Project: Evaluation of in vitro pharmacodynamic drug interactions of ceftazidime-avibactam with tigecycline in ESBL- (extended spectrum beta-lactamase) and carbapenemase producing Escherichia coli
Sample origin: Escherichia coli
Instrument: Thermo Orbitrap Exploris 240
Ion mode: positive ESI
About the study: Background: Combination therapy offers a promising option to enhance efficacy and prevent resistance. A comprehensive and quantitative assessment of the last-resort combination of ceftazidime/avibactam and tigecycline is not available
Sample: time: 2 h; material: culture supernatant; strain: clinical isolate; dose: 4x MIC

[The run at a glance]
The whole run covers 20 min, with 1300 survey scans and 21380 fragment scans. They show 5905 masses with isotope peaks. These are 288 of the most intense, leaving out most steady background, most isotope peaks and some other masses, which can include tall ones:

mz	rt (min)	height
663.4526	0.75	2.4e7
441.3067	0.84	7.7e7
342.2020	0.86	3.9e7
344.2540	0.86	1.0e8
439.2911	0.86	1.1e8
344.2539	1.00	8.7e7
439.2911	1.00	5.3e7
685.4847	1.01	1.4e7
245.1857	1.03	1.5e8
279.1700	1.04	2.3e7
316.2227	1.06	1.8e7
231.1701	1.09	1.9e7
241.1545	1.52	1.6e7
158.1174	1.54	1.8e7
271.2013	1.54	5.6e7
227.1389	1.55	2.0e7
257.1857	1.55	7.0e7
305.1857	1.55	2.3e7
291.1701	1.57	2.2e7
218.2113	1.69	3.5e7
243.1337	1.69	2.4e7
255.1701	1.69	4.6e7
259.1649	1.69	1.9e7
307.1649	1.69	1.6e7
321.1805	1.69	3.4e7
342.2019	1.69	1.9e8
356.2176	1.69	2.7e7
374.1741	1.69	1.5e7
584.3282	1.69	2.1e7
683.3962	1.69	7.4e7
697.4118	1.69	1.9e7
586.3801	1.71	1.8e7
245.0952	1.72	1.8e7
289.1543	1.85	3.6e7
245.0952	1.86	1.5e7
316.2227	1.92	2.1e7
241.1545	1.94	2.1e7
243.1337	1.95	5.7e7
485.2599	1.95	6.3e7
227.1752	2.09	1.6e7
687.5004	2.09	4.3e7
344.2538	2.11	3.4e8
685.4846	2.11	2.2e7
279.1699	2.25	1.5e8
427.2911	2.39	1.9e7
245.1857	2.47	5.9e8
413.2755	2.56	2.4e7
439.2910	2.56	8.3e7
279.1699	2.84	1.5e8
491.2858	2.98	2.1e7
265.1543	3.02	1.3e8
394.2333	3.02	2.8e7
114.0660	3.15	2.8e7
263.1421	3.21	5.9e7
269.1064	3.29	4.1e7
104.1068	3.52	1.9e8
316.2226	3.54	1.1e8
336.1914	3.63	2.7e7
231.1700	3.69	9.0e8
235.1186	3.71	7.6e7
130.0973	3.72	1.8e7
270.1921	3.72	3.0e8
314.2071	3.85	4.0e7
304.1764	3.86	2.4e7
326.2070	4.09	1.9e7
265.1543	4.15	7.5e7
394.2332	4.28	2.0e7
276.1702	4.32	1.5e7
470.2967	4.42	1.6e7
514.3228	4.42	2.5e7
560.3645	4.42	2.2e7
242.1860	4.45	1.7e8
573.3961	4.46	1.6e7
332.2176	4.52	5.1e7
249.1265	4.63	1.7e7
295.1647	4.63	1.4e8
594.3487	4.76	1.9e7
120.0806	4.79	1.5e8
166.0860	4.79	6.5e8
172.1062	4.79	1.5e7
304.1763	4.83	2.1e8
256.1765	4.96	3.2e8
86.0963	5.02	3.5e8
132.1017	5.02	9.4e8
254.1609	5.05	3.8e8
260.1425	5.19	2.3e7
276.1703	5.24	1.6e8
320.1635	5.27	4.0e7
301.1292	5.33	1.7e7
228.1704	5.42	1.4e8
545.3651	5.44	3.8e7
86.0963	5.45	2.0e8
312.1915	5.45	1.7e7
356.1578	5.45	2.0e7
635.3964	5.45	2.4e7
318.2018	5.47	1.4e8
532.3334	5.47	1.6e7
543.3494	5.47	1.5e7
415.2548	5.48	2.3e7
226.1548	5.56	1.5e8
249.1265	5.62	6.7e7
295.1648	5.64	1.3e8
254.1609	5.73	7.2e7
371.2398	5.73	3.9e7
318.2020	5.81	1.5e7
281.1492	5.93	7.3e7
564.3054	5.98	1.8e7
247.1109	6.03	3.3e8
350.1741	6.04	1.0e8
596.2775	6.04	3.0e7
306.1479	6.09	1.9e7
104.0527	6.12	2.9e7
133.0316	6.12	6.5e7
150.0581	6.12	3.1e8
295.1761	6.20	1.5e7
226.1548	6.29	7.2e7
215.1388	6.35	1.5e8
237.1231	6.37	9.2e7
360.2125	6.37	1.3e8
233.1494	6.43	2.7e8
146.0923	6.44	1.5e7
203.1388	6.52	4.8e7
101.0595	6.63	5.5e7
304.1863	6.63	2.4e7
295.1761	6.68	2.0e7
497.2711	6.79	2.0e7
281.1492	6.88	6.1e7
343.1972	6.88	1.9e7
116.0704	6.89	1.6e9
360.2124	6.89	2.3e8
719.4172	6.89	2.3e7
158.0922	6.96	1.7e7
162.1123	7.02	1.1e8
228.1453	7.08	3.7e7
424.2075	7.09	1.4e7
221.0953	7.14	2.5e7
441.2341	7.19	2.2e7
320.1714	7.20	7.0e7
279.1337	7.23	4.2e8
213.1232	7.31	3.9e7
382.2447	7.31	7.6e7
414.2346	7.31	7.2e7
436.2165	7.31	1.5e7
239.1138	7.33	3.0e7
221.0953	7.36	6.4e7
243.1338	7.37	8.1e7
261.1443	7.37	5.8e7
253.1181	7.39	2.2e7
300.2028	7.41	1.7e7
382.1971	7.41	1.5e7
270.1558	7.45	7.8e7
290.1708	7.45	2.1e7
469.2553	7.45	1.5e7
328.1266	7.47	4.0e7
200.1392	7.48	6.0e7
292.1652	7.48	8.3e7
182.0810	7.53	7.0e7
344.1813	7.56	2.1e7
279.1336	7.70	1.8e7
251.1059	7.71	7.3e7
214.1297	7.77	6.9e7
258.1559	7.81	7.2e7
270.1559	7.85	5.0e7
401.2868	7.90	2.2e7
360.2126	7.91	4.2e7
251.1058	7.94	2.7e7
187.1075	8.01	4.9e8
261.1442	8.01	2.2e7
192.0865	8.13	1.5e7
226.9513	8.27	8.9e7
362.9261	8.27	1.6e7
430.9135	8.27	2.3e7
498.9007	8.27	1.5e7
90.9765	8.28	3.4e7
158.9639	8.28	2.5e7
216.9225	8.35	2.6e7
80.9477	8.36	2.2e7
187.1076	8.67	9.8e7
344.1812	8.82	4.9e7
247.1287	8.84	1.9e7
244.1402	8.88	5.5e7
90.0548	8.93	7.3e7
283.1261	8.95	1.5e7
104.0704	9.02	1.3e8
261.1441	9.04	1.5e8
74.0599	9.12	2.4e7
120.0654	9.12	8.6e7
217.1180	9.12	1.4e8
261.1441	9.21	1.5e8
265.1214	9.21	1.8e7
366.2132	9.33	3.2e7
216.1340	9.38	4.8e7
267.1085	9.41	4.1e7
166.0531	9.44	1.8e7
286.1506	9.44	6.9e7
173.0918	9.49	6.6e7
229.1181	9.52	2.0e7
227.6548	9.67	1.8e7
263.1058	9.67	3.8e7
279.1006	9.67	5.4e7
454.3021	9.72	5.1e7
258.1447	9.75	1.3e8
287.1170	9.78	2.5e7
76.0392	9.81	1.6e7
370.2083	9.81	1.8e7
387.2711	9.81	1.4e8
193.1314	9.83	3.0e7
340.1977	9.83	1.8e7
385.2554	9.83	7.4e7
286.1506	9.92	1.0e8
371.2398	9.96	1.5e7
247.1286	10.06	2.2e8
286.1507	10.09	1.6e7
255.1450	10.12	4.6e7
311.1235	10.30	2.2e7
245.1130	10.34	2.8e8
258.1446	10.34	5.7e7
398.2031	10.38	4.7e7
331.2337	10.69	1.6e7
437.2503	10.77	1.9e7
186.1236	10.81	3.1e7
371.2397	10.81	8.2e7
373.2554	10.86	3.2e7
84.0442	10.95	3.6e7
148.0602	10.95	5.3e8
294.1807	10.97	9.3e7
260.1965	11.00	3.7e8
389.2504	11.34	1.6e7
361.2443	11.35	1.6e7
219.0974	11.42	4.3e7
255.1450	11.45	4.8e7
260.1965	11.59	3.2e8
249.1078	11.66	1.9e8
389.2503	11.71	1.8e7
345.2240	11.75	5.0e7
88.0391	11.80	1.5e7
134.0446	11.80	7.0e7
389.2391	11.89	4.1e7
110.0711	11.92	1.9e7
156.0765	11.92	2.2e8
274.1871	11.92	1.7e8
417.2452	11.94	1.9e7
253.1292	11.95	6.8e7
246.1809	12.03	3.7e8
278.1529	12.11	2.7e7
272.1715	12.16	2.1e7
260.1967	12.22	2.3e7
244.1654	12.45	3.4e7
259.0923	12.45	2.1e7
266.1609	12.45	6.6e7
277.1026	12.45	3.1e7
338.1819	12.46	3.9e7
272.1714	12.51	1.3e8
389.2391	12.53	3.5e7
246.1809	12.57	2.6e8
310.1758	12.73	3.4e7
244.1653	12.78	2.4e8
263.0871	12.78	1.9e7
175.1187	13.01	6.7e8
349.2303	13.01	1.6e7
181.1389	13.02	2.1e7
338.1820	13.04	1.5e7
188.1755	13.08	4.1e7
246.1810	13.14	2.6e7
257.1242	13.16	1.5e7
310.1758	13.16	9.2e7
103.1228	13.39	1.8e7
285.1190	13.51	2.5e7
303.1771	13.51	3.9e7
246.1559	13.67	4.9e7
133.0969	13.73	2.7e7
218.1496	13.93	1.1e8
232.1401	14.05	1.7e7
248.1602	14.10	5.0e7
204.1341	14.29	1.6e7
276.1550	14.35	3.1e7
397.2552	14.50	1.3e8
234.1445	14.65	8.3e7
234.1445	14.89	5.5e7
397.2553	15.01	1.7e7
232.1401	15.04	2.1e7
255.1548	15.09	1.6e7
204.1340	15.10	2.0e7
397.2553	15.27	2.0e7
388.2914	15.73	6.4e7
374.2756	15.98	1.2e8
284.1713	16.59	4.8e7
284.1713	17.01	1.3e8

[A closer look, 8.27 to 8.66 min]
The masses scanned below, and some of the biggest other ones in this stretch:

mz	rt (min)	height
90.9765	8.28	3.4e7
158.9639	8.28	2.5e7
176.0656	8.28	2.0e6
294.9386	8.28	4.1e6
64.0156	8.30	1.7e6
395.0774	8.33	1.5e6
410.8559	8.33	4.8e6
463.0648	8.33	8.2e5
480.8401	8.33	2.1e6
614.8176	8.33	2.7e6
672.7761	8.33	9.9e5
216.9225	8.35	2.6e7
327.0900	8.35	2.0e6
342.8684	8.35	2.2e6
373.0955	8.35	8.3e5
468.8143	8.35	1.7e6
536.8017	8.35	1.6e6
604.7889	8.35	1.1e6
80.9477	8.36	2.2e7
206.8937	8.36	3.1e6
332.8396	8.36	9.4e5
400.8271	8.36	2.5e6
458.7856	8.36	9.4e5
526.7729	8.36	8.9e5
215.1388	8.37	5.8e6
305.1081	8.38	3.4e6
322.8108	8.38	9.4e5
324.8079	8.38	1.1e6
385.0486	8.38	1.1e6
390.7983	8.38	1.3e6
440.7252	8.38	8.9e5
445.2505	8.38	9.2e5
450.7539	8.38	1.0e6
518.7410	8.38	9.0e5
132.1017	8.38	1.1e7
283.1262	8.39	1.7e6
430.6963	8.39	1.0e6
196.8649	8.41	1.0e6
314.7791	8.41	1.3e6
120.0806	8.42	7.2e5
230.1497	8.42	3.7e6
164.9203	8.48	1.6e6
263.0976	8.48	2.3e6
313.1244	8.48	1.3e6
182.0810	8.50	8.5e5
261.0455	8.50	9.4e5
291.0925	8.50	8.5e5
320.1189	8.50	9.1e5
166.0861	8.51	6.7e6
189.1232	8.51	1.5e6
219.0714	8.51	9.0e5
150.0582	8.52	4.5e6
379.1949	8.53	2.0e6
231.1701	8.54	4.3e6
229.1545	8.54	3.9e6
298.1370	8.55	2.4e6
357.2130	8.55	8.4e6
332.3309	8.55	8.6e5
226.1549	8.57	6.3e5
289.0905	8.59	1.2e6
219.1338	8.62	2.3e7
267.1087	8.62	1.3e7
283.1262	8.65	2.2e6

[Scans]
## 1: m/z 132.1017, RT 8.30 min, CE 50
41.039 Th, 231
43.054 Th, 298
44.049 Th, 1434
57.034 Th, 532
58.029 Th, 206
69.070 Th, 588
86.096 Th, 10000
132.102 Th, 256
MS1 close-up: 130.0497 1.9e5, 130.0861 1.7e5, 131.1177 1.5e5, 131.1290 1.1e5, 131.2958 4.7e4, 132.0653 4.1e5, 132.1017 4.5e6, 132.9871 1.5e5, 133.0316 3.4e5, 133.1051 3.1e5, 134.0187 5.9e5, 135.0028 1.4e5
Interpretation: [M+H]+ of C6H13NO2. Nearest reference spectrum Leucine, CC(C)CC(N)C(=O)O; the fit is partial, so an isomer is as likely. Alternative with the same formula: Norleucine (CCCCC(N)C(=O)O).
Peak formulas, by exact mass: 132.102 = C6H14NO2+ (precursor); 86.096 = C5H12N+ (loss of CH2O2); 69.070 = C5H9+ (loss of CH5NO2); 44.049 = C2H6N+ (loss of C4H8O2); 43.054 = C3H7+ (loss of C3H7NO2); 41.039 = C3H5+ (loss of C3H9NO2)

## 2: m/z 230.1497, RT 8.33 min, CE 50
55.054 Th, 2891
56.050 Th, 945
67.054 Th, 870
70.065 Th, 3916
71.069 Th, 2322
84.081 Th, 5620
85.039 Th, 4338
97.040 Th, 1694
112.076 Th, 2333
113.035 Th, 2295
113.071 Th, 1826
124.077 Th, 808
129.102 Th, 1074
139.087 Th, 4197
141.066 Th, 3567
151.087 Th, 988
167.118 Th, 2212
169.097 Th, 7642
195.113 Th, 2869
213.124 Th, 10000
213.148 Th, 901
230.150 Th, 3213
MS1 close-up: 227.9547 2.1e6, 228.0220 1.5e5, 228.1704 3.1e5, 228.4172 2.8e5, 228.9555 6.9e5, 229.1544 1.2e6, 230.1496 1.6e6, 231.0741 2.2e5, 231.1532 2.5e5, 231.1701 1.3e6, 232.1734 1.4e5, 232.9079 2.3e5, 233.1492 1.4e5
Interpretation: Ion C10H20N3O3+, likely [M+H]+ of C10H19N3O3; structure open. (p = 0.83).
Peak formulas, by exact mass: 230.150 = C10H20N3O3+ (precursor); 213.124 = C10H17N2O3+ (loss of NH3); 195.113 = C10H15N2O2+ (loss of H2O + NH3); 169.097 = C8H13N2O2+ (loss of C2H7NO); 167.118 = C9H15N2O+ (loss of CH5NO2); 151.087 = C8H11N2O+; 141.066 = C6H9N2O2+ (loss of C4H11NO); 139.087 = C7H11N2O+ (loss of C3H9NO2); 129.102 = C6H13N2O+ (loss of C4H7NO2); 113.071 = C5H9N2O+ (loss of C5H11NO2); 113.035 = C4H5N2O2+ (loss of C6H15NO); 112.076 = C6H10NO+ (loss of C4H10N2O2); 97.040 = C4H5N2O+ (loss of C6H15NO2); 85.039 = C3H5N2O+ (loss of C7H15NO2); 84.081 = C5H10N+ (loss of C5H10N2O3); 70.065 = C4H8N+ (loss of C6H12N2O3); 67.054 = C5H7+ (loss of C5H13N3O3); 56.050 = C3H6N+ (loss of C7H14N2O3); 55.054 = C4H7+ (loss of C6H13N3O3)
Possible structures for C10H19N3O3 [M+H]+ (probability): CC(O)C1NC(=O)C(CCCCN)NC1=O (in silico), p=0.13; other, p=0.87

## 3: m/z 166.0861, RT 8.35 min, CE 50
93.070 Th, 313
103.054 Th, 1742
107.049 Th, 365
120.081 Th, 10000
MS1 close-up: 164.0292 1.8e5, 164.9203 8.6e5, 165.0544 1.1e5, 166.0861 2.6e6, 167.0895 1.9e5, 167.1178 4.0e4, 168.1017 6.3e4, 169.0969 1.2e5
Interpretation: Neutral formula C9H11NO2 ([M+H]+); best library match Phenylalanine, SMILES NC(Cc1ccccc1)C(=O)O. Class: Carboxylic acids and derivatives.
Peak formulas, by exact mass: 120.081 = C8H10N+ (loss of CH2O2); 107.049 = C7H7O+ (loss of C2H5NO); 103.054 = C8H7+ (loss of CH5NO2); 93.070 = C7H9+ (loss of C2H3NO2)

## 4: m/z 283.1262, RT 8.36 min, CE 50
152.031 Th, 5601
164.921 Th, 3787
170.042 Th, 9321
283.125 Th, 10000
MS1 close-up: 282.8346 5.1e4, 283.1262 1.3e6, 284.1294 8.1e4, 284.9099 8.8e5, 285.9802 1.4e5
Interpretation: Ion C11H20N2NaO5+, likely [M+Na]+ of C11H20N2O5; structure open. (p = 0.99). Class: Carboxylic acids and derivatives.
Peak formulas, by exact mass: 283.125 = C11H20N2NaO5+ (precursor); 170.042 = C5H9NNaO4+ (loss of C6H11NO); 152.031 = C5H7NNaO3+ (loss of C6H13NO2)
Possible structures for C11H20N2O5 [M+Na]+ (probability): Leu-Glu, CC(C)CC(N)C(=O)NC(CCC(=O)O)C(=O)O, p=0.08; Isoleucylglutamate, CCC(C)C(N)C(=O)NC(CCC(=O)O)C(=O)O, p=0.03; other, p=0.89

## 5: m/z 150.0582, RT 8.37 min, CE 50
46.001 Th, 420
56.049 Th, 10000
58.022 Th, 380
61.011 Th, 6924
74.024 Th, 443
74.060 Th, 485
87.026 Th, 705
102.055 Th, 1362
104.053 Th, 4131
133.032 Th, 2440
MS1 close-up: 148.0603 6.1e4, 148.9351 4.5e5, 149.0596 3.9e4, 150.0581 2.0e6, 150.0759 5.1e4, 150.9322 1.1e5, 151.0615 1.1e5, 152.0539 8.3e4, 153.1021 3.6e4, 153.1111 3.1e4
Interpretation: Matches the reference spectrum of Methionine. Formula C5H11NO2S, ion [M+H]+, structure CSCCC(N)C(=O)O.
Peak formulas, by exact mass: 133.032 = C5H9O2S+ (loss of NH3); 104.053 = C4H10NS+ (loss of CH2O2); 102.055 = C4H8NO2+ (loss of CH4S); 87.026 = C4H7S+ (loss of CH5NO2); 74.060 = C3H8NO+ (loss of C2H4OS); 74.024 = C2H4NO2+ (loss of C3H8S); 61.011 = C2H5S+ (loss of C3H7NO2); 56.049 = C3H6N+ (loss of C2H6O2S)

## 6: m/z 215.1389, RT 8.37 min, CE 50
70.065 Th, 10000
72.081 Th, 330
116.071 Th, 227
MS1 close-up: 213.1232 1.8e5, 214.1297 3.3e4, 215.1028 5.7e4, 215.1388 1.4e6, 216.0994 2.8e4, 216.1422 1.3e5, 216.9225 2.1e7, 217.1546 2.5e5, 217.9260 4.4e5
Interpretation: [M+H]+ of C10H18N2O3; probably H-Pro-Val-OH, CC(C)C(NC(=O)C1CCCN1)C(=O)O or a near isomer. (p = 0.78). Class: Carboxylic acids and derivatives.
Peak formulas, by exact mass: 70.065 = C4H8N+ (loss of C6H11NO3)

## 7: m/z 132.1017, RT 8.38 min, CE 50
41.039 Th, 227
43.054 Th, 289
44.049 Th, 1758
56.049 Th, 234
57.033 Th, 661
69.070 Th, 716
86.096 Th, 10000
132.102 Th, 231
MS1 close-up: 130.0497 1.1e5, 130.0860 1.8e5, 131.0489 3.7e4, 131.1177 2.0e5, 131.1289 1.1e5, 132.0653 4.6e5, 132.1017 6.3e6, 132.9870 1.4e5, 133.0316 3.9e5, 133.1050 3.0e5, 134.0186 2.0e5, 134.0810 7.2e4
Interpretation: Tentative: Leucine (C6H13NO2, [M+H]+), CC(C)CC(N)C(=O)O, or a close isomer. Could also be Norleucine (CCCCC(N)C(=O)O). Compound class: Organic acids and derivatives / Carboxylic acids and derivatives.
Peak formulas, by exact mass: 132.102 = C6H14NO2+ (precursor); 86.096 = C5H12N+ (loss of CH2O2); 69.070 = C5H9+ (loss of CH5NO2); 44.049 = C2H6N+ (loss of C4H8O2); 43.054 = C3H7+ (loss of C3H7NO2); 41.039 = C3H5+ (loss of C3H9NO2)

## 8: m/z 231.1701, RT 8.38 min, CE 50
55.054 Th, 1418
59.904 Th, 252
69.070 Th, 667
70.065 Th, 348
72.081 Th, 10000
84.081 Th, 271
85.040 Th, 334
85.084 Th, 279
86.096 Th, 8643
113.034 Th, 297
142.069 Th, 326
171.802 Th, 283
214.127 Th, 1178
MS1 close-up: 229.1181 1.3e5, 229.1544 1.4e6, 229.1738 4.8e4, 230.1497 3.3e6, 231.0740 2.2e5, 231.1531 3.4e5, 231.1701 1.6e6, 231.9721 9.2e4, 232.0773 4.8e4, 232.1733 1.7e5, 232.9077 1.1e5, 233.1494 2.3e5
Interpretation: Formula C11H22N2O3, ion [M+H]+. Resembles ValylIsoleucine (CCC(C)C(NC(=O)C(N)C(C)C)C(=O)O) but not peak for peak; possibly an isomer. Belongs to Organic acids and derivatives / Carboxylic acids and derivatives.
Peak formulas, by exact mass: 86.096 = C5H12N+ (loss of C6H11NO3); 84.081 = C5H10N+ (loss of C6H13NO3); 72.081 = C4H10N+ (loss of C7H13NO3); 70.065 = C4H8N+ (loss of C7H15NO3); 55.054 = C4H7+ (loss of C7H16N2O3)

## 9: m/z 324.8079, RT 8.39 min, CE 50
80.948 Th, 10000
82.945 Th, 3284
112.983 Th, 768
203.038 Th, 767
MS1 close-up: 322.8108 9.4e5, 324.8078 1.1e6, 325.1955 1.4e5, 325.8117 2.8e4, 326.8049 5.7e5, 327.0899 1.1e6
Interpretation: Reads as inorganic or metal-containing ion. (p = 0.65)

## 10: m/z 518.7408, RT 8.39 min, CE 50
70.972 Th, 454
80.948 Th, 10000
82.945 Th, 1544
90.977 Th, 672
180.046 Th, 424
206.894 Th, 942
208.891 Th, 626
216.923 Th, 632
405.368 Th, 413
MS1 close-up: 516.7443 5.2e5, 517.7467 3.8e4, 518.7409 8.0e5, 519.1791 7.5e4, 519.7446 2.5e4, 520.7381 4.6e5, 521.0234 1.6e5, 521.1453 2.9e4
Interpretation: Reads as inorganic or metal-containing ion. (p = 0.80)

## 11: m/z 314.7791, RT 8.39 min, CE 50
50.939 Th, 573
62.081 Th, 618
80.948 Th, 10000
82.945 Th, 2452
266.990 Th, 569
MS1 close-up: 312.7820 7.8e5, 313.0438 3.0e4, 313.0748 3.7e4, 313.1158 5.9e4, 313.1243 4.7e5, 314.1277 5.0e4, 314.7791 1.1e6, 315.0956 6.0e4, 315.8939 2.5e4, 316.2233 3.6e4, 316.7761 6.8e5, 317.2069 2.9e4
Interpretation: Reads as inorganic or metal-containing ion. (p = 0.65)

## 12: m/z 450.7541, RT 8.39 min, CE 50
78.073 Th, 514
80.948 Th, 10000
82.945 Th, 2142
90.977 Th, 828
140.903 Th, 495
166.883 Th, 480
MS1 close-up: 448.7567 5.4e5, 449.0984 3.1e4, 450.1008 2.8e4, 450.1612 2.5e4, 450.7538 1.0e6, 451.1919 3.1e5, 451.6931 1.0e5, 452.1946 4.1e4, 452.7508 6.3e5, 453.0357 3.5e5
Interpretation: Reads as inorganic or metal-containing ion. (p = 0.80)

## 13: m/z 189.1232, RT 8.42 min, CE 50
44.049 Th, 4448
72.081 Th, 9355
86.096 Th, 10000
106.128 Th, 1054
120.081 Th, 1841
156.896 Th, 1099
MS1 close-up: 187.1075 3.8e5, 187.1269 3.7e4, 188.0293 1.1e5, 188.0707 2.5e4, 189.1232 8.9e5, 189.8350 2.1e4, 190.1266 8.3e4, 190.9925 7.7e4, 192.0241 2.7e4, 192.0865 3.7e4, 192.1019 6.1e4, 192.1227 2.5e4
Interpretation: Ion C8H17N2O3+, likely [M+H]+ of C8H16N2O3; structure open. (p = 0.94). Class: Carboxylic acids and derivatives.
Peak formulas, by exact mass: 86.096 = C5H12N+ (loss of C3H5NO3); 72.081 = C4H10N+ (loss of C4H7NO3); 44.049 = C2H6N+ (loss of C6H11NO3)

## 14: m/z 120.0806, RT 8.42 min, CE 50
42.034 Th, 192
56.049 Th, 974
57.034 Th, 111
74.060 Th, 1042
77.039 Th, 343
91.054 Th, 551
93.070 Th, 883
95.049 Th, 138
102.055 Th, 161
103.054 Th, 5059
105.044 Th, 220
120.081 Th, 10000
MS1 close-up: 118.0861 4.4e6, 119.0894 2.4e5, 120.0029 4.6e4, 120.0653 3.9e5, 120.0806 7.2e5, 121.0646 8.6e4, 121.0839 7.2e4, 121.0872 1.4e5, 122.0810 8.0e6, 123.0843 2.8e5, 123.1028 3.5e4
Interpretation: Ion formula C8H10N+; adduct and structure open. Possibly formed in the source. (p = 1.00).
Peak formulas, by exact mass: 120.081 = C8H10N+ (precursor); 103.054 = C8H7+ (loss of NH3); 93.070 = C7H9+ (loss of HCN); 91.054 = C7H7+ (loss of CH3N); 77.039 = C6H5+ (loss of C2H5N); 56.049 = C3H6N+ (loss of C5H4)

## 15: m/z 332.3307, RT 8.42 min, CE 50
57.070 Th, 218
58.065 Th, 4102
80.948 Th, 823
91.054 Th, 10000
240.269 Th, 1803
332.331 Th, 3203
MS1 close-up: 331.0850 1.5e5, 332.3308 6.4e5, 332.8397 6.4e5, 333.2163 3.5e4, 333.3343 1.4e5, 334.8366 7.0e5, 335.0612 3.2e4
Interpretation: Ion formula C23H42N+; adduct and structure open. (p = 1.00). Class: Benzene and substituted derivatives.
Peak formulas, by exact mass: 332.331 = C23H42N+ (precursor); 240.269 = C16H34N+ (loss of C7H8); 91.054 = C7H7+; 58.065 = C3H8N+

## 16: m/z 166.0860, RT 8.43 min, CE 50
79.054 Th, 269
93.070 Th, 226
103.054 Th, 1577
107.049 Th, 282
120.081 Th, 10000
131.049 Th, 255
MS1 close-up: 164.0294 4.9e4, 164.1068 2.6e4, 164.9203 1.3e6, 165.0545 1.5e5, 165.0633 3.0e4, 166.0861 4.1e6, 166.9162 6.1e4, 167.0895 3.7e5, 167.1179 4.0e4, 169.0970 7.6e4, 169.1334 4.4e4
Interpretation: [M+H]+ of Phenylalanine (C9H11NO2); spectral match. NC(Cc1ccccc1)C(=O)O.
Peak formulas, by exact mass: 131.049 = C9H7O+ (loss of H2O + NH3); 120.081 = C8H10N+ (loss of CH2O2); 107.049 = C7H7O+ (loss of C2H5NO); 103.054 = C8H7+ (loss of CH5NO2); 93.070 = C7H9+ (loss of C2H3NO2); 79.054 = C6H7+ (loss of C3H5NO2)

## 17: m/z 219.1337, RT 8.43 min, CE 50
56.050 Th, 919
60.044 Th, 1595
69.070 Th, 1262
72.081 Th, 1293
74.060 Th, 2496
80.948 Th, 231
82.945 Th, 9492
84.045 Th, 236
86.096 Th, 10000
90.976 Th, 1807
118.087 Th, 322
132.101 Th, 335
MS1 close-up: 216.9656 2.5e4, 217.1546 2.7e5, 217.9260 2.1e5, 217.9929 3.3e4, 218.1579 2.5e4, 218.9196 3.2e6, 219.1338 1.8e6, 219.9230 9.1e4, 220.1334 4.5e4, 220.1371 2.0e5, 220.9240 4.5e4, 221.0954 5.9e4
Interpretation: Ion C9H19N2O4+, likely [M+H]+ of C9H18N2O4; structure open. (p = 0.92). Class: Carboxylic acids and derivatives.
Peak formulas, by exact mass: 86.096 = C5H12N+ (loss of C4H7NO4); 74.060 = C3H8NO+ (loss of C6H11NO3); 72.081 = C4H10N+ (loss of C5H9NO4); 69.070 = C5H9+ (loss of C4H10N2O4); 60.044 = C2H6NO+ (loss of C7H13NO3); 56.050 = C3H6N+ (loss of C6H13NO4)
Possible structures for C9H18N2O4 [M+H]+ (probability): isoleucylserine, CCC(C)C(N)C(=O)NC(CO)C(=O)O, p=0.26; Leu-Ser, CC(C)CC(N)C(=O)NC(CO)C(=O)O, p=0.06; other, p=0.68

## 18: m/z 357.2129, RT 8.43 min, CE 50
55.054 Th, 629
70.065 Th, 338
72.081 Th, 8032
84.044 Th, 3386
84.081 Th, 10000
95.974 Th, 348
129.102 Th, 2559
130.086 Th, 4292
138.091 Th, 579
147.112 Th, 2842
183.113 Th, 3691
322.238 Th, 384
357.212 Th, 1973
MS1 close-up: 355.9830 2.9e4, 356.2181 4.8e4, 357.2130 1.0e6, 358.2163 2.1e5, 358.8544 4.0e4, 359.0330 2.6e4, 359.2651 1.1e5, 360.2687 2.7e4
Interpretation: Level 3: related to the [M+H]+ ion of PyroGlu-Pro-Lys, NCCCCC(NC(=O)C1CCCN1C(=O)C1CCC(=O)N1)C(=O)O, with +H2 (+2.0157 Da). Formula C16H28N4O5, [M+H]+. Suggests two more hydrogens (a reduced form). Treat the relationship as a lead only.
Peak formulas, by exact mass: 357.212 = C16H29N4O5+ (precursor); 183.113 = C9H15N2O2+ (loss of C7H14N2O3); 147.112 = C6H15N2O2+; 130.086 = C6H12NO2+; 129.102 = C6H13N2O+; 84.081 = C5H10N+; 84.044 = C4H6NO+; 72.081 = C4H10N+; 70.065 = C4H8N+

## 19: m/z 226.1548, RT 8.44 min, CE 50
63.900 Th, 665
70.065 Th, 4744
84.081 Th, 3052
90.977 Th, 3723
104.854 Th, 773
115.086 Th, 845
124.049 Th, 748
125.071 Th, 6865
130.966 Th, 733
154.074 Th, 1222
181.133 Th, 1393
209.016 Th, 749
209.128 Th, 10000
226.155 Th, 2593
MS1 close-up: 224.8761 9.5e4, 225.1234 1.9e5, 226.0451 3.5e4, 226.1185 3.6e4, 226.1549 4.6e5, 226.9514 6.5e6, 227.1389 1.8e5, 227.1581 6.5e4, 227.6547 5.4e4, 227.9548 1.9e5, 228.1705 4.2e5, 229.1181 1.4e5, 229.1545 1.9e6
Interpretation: Ion C11H20N3O2+, likely [M+H]+ of C11H19N3O2; structure open. (p = 0.80). Class: Carboxylic acids and derivatives.
Peak formulas, by exact mass: 226.155 = C11H20N3O2+ (precursor); 209.128 = C11H17N2O2+ (loss of NH3); 181.133 = C10H17N2O+ (loss of CH3NO); 154.074 = C7H10N2O2+•; 125.071 = C6H9N2O+ (loss of C5H11NO); 124.049 = C5H6N3O+ (loss of C6H14O); 115.086 = C5H11N2O+ (loss of C6H9NO); 84.081 = C5H10N+ (loss of C6H10N2O2); 70.065 = C4H8N+ (loss of C7H12N2O2)

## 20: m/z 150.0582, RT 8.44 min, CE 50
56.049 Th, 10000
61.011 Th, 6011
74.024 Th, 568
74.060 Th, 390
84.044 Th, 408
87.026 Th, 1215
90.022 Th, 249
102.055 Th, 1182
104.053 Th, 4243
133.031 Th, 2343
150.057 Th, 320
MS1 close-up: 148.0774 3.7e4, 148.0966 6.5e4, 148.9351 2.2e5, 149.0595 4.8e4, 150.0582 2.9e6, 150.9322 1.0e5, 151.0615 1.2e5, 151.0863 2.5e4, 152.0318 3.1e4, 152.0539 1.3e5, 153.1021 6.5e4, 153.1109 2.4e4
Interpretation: Putatively Methionine (C5H11NO2S, [M+H]+): C(CSC)C(N)C(=O)O.
Peak formulas, by exact mass: 150.057 = C5H12NO2S+ (precursor); 133.031 = C5H9O2S+ (loss of NH3); 104.053 = C4H10NS+ (loss of CH2O2); 102.055 = C4H8NO2+ (loss of CH4S); 87.026 = C4H7S+ (loss of CH5NO2); 84.044 = C4H6NO+; 74.060 = C3H8NO+ (loss of C2H4OS); 74.024 = C2H4NO2+ (loss of C3H8S); 61.011 = C2H5S+ (loss of C3H7NO2); 56.049 = C3H6N+ (loss of C2H6O2S)

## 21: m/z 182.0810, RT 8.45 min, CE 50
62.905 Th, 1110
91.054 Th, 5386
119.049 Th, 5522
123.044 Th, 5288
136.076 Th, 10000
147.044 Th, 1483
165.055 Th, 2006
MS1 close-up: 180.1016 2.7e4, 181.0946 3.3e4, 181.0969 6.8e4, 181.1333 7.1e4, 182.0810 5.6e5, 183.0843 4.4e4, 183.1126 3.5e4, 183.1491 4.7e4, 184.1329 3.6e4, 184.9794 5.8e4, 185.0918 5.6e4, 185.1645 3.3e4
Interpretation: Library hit: Tyrosine; C9H11NO3; [M+H]+; NC(Cc1ccc(O)cc1)C(=O)O.
Peak formulas, by exact mass: 165.055 = C9H9O3+ (loss of NH3); 147.044 = C9H7O2+ (loss of H2O + NH3); 136.076 = C8H10NO+ (loss of CH2O2); 123.044 = C7H7O2+ (loss of C2H5NO); 119.049 = C8H7O+ (loss of CH5NO2); 91.054 = C7H7+ (loss of C2H5NO3)

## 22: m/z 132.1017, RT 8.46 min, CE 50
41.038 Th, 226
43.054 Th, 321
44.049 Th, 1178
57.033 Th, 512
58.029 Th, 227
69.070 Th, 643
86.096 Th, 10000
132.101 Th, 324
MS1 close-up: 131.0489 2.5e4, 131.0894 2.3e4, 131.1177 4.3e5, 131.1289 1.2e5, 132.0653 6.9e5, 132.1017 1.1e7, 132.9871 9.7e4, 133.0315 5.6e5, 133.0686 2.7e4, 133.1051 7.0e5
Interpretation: Formula C6H13NO2, ion [M+H]+. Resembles Leucine (O=C(O)C(N)CC(C)C) but not peak for peak; possibly an isomer. The spectrum does not separate it from Norleucine (CCCCC(N)C(=O)O).
Peak formulas, by exact mass: 132.101 = C6H14NO2+ (precursor); 86.096 = C5H12N+ (loss of CH2O2); 69.070 = C5H9+ (loss of CH5NO2); 44.049 = C2H6N+ (loss of C4H8O2); 43.054 = C3H7+ (loss of C3H7NO2); 41.038 = C3H5+ (loss of C3H9NO2)

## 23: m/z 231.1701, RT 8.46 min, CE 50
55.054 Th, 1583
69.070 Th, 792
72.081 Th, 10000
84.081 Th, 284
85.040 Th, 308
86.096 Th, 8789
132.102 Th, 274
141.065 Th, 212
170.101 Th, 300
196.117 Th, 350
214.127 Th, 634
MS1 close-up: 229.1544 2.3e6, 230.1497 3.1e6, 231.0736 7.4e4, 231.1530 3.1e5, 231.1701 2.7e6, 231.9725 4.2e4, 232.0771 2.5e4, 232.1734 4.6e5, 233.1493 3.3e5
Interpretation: Formula C11H22N2O3, ion [M+H]+. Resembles ValylIsoleucine (CCC(C)C(NC(=O)C(N)C(C)C)C(=O)O) but not peak for peak; possibly an isomer.
Peak formulas, by exact mass: 132.102 = C6H14NO2+ (loss of C5H9NO); 86.096 = C5H12N+ (loss of C6H11NO3); 84.081 = C5H10N+ (loss of C6H13NO3); 72.081 = C4H10N+ (loss of C7H13NO3); 55.054 = C4H7+ (loss of C7H16N2O3)

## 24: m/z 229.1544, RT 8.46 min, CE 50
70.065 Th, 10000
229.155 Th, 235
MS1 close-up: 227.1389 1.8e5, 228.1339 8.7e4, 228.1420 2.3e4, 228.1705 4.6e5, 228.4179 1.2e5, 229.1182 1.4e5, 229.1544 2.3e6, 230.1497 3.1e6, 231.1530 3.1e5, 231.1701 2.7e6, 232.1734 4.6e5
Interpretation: Ion formula C11H21N2O3+; adduct and structure open. (p = 0.96).
Peak formulas, by exact mass: 229.155 = C11H21N2O3+ (precursor); 70.065 = C4H8N+ (loss of C7H13NO3)
Possible structures for C11H20N2O3 [M+H]+ (probability): Pro-ile, CCC(C)C(NC(=O)C1CCCN1)C(=O)O, p=0.15; other, p=0.85

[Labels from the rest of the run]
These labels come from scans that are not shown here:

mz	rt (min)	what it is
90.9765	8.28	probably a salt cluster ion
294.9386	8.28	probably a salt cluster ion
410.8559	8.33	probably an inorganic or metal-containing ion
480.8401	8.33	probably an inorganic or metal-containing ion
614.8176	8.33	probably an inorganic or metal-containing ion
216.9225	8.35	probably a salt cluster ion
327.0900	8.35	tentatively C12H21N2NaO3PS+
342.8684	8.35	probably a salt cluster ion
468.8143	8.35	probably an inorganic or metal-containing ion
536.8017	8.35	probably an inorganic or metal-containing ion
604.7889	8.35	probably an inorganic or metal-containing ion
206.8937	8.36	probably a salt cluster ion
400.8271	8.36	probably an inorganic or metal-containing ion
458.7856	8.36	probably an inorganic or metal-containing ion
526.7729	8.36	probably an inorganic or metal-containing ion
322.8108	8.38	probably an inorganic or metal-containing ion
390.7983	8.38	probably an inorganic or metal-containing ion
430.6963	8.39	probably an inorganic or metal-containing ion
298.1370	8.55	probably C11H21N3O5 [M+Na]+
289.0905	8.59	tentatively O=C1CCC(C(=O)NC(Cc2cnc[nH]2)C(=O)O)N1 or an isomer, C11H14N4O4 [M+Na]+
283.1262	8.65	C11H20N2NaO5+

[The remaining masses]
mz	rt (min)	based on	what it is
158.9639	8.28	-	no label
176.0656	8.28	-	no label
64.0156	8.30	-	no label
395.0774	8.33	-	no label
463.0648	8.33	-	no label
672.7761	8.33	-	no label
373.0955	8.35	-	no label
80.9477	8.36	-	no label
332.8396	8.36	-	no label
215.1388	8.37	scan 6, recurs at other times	likely H-Pro-Val-OH or an isomer, C10H18N2O3 [M+H]+ (perhaps background, or a peak's tail)
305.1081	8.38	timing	probably [M+2Na-H]+ of the molecule that gives 283.1262 (C11H20N2O5)
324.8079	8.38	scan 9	probably an inorganic or metal-containing ion
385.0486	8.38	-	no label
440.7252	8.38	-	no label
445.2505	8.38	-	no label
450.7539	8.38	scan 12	probably an inorganic or metal-containing ion
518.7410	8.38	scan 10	probably an inorganic or metal-containing ion
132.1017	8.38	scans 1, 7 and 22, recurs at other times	tentatively Leucine or an isomer, C6H13NO2 [M+H]+ (perhaps background, or a peak's tail)
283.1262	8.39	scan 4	probably C11H20N2O5 [M+Na]+
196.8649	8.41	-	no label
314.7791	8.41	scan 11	probably an inorganic or metal-containing ion
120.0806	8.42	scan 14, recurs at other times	C8H10N+ (perhaps background, or a peak's tail)
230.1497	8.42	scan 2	probably C10H19N3O3 [M+H]+
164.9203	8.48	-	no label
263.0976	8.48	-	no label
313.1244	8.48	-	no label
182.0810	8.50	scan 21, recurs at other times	putatively Tyrosine, C9H11NO3 [M+H]+ (perhaps background, or a peak's tail)
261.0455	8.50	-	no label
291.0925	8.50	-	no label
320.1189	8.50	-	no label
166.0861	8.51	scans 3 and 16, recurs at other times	putatively Phenylalanine, C9H11NO2 [M+H]+ (perhaps background, or a peak's tail)
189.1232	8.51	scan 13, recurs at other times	probably C8H16N2O3 [M+H]+ (perhaps background, or a peak's tail)
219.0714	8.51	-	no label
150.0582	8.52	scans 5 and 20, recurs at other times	putatively Methionine, C5H11NO2S [M+H]+ (perhaps background, or a peak's tail)
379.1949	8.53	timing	probably [M+Na]+ of the molecule that gives 357.2130 (C16H28N4O5)
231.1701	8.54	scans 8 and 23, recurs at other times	tentatively ValylIsoleucine or an isomer, C11H22N2O3 [M+H]+ (perhaps background, or a peak's tail)
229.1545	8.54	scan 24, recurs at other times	C11H21N2O3+ (perhaps background, or a peak's tail)
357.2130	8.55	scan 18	probably C16H28N4O5 [M+H]+
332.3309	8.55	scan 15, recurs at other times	C23H42N+ (perhaps background, or a peak's tail)
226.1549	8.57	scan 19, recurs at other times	probably C11H19N3O2 [M+H]+ (perhaps background, or a peak's tail)
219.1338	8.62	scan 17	probably C9H18N2O4 [M+H]+
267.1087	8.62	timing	probably [M+H]+ of the molecule that gives 289.0905 (tentatively O=C1CCC(C(=O)NC(Cc2cnc[nH]2)C(=O)O)N1 or an isomer)

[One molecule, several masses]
- At 8.39 min, 2 masses probably come from one molecule, C11H20N2O5: 283.1262 [M+Na]+ and 305.1081 [M+2Na-H]+.
- At 8.55 min, 2 masses probably come from one molecule, C16H28N4O5: 357.2130 [M+H]+ and 379.1949 [M+Na]+.
- At 8.59 min, 2 masses probably come from one molecule, tentatively O=C1CCC(C(=O)NC(Cc2cnc[nH]2)C(=O)O)N1 or an isomer (C11H14N4O4): 289.0905 [M+Na]+ and 267.1087 [M+H]+.